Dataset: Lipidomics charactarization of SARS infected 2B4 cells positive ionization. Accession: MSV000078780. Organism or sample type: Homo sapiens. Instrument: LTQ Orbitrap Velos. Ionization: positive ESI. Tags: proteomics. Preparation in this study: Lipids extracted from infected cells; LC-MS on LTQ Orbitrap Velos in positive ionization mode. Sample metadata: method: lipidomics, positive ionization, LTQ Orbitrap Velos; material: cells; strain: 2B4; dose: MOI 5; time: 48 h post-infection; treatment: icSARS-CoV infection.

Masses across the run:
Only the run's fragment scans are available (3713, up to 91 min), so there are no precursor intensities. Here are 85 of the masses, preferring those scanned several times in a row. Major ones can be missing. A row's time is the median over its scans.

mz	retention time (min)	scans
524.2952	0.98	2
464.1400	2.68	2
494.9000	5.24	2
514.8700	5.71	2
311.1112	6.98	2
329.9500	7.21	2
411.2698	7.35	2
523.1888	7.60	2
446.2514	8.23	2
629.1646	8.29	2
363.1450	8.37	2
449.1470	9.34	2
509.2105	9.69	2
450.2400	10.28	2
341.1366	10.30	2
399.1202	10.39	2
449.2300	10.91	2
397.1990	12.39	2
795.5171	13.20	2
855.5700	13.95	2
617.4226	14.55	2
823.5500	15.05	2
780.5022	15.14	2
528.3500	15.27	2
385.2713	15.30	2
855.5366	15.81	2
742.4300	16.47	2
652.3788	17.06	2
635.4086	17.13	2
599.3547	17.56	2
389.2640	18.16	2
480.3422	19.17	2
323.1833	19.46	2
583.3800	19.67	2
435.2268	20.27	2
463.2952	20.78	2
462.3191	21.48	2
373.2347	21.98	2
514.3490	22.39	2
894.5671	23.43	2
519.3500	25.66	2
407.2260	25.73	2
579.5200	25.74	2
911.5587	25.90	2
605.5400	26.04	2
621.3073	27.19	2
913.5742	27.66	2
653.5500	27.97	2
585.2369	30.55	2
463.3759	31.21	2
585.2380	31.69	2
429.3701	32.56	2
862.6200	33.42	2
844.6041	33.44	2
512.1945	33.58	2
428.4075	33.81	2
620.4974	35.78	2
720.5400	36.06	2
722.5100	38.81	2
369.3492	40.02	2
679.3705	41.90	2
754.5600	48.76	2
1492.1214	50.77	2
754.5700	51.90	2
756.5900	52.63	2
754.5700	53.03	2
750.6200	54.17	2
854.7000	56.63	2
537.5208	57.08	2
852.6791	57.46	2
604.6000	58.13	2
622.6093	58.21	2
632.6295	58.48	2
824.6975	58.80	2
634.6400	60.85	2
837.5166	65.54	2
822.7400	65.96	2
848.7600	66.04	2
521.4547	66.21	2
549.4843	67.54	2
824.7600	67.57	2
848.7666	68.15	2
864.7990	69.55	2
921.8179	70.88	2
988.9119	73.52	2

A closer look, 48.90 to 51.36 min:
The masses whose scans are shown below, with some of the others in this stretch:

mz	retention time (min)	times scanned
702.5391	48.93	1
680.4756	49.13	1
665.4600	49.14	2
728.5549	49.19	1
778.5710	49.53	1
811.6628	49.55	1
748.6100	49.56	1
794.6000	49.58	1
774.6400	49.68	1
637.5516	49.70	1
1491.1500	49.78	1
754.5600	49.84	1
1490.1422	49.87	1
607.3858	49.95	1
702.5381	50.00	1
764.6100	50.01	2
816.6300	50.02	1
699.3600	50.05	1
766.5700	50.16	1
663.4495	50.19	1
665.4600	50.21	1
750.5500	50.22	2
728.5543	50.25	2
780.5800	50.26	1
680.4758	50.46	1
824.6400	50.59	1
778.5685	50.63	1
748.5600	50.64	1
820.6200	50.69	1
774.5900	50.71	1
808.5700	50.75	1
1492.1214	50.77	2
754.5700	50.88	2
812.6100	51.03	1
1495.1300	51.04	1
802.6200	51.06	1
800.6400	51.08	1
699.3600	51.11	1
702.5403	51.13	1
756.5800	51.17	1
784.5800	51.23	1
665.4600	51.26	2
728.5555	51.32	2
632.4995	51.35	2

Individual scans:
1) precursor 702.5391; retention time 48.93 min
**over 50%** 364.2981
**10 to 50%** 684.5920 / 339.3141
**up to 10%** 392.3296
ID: Tentative composition C39H77NO7P+. Confidence 0.72. Class: Glycerophospholipids. This scan alone may not settle the call.

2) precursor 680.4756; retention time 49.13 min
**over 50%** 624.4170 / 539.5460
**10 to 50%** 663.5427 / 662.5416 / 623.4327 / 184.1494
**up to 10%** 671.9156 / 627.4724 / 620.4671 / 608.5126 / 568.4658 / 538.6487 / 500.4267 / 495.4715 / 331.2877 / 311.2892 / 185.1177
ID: Ion formula C42H67NO4P+; adduct and structure open. Another ion of the same compound would help confirm this. Much of the strong signal is not assigned to this ion.

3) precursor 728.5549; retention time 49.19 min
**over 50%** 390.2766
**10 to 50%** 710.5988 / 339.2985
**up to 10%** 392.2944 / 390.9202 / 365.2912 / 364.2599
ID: Probably PE 36:1, C41H80NO8P, as [M+H-H2O]+. Confidence 0.71.

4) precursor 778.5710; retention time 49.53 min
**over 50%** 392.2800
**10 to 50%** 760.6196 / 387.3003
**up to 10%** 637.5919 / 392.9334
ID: Tentative composition C45H81NO7P+. This scan alone may not settle the call.

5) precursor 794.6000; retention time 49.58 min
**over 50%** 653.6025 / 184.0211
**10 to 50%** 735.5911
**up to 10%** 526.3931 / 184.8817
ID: Tentative composition C46H85NO7P+. This scan alone may not settle the call.

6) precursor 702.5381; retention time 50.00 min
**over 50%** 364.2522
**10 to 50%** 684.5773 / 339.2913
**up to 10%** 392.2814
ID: Ion formula C39H77NO7P+; adduct and structure open. Confidence 0.95. Class: Glycerophospholipids. This scan alone may not settle the call.

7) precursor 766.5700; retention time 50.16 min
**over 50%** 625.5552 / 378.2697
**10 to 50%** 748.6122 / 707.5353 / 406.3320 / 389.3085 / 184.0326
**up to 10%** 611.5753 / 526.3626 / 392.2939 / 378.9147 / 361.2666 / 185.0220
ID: Assigned ions: 707.5353 C42H76O6P+, 611.5753 C42H75O2+, 392.2939 C27H38NO+. Ion formula C44H81NO7P+; adduct and structure open.

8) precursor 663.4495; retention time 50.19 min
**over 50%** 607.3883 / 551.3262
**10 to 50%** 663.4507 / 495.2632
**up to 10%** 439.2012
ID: Peaks explained: 607.3883 C38H56O4P+, 551.3262 C34H48O4P+, 495.2632 C30H40O4P+. [M+H]+ of C42H63O4P; best candidate, uncertain: Tris(2,4-di-tert-butylphenyl)phosphate, CC(C)(C)c1ccc(OP(=O)(Oc2ccc(C(C)(C)C)cc2C(C)(C)C)Oc2ccc(C(C)(C)C)cc2C(C)(C)C)c(C(C)(C)C)c1. Confidence 0.50. Class: Organic phosphoric acids and derivatives.
Candidates for C42H63O4P [M+H]+, with the chance of each:
50% Tris(2,4-di-tert-butylphenyl)phosphate, CC(C)(C)c1ccc(OP(=O)(Oc2ccc(C(C)(C)C)cc2C(C)(C)C)Oc2ccc(C(C)(C)C)cc2C(C)(C)C)c(C(C)(C)C)c1
50% something else

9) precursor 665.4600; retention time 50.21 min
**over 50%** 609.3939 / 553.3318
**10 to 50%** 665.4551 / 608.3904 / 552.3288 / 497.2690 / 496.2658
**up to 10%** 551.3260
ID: Tentative formulas, best first: C38H65O9+ 0.20.

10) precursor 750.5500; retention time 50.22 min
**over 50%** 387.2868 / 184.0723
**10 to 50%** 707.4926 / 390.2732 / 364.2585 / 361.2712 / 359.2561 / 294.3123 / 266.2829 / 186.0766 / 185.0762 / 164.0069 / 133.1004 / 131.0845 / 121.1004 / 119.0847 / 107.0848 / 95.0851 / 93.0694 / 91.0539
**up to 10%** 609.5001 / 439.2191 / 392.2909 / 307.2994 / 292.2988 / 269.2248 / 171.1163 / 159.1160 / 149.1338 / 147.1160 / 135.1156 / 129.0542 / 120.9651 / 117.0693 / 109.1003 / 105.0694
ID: Low-mass fragments fit 131.0845 C10H11+, 121.1004 C9H13+, 119.0847 C9H11+, 95.0851 C7H11+, 93.0694 C7H9+.

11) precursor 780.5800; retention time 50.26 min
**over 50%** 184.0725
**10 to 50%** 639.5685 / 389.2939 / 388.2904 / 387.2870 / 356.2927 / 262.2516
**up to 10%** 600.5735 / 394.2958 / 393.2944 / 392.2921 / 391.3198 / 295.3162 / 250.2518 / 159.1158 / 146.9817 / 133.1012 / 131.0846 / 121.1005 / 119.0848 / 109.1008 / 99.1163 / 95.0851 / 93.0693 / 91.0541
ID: Low-mass fragments fit 121.1005 C9H13+, 109.1008 C8H13+, 95.0851 C7H11+.

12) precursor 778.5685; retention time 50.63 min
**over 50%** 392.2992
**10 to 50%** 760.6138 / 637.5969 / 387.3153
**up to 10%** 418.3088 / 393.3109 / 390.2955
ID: Tentative composition C45H81NO7P+. This scan alone may not settle the call.

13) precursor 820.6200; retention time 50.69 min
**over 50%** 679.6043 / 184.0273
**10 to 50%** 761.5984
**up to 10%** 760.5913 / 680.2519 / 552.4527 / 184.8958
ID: Tentative composition C48H87NO7P+.

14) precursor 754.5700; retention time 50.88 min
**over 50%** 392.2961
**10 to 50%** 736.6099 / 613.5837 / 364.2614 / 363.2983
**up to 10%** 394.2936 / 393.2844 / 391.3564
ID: Tentative composition C43H81NO7P+.

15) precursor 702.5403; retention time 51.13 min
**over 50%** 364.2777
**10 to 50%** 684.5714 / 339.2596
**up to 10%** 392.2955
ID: Tentative composition C39H77NO7P+. This scan alone may not settle the call.

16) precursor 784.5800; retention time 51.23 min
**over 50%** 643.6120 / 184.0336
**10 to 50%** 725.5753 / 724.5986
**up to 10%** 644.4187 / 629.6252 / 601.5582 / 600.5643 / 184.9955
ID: Tentative composition C44H83NO8P+. This scan alone may not settle the call.

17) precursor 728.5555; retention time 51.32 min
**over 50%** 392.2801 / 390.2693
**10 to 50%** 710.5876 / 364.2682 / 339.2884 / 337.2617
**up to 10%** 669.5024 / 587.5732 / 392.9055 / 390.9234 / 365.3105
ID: Tentative composition C41H79NO7P+. This scan alone may not settle the call.

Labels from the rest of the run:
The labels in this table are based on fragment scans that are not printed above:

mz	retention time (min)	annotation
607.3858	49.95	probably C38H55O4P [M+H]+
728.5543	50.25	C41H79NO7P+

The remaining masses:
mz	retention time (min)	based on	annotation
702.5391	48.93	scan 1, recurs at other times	tentatively C39H77NO7P+ (perhaps background, or a peak's tail)
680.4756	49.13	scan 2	probably C42H67NO4P+ (the spectrum may be mixed)
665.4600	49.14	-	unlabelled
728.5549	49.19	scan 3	likely PE 36:1, C41H80NO8P [M+H-H2O]+
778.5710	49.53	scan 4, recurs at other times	tentatively C45H81NO7P+ (perhaps background, or a peak's tail)
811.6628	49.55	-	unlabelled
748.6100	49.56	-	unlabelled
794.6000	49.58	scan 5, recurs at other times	tentatively C46H85NO7P+ (perhaps background, or a peak's tail)
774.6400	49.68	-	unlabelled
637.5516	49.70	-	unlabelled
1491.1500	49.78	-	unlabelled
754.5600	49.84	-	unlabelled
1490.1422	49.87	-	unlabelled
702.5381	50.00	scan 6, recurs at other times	probably C39H77NO7P+ (perhaps background, or a peak's tail)
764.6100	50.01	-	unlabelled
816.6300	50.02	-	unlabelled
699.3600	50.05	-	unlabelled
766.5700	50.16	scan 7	probably C44H81NO7P+
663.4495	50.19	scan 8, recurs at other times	tentatively Tris(2,4-di-tert-butylphenyl)phosphate, C42H63O4P [M+H]+, usually a lab contaminant (perhaps background, or a peak's tail)
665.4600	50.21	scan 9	unlabelled
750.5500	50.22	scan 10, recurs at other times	unlabelled (perhaps background, or a peak's tail)
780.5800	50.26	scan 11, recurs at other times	unlabelled (perhaps background, or a peak's tail)
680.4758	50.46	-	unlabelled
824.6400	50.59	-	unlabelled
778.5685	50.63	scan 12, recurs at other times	tentatively C45H81NO7P+ (perhaps background, or a peak's tail)
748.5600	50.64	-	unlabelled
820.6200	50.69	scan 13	tentatively C48H87NO7P+
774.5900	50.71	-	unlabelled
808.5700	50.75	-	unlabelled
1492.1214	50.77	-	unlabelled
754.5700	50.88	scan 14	tentatively C43H81NO7P+
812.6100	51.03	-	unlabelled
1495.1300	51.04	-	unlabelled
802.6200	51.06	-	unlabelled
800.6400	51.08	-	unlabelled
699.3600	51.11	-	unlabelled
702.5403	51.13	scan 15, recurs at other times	tentatively C39H77NO7P+ (perhaps background, or a peak's tail)
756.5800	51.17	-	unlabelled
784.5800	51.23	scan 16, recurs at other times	tentatively C44H83NO8P+ (perhaps background, or a peak's tail)
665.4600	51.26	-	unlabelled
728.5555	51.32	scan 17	tentatively C41H79NO7P+
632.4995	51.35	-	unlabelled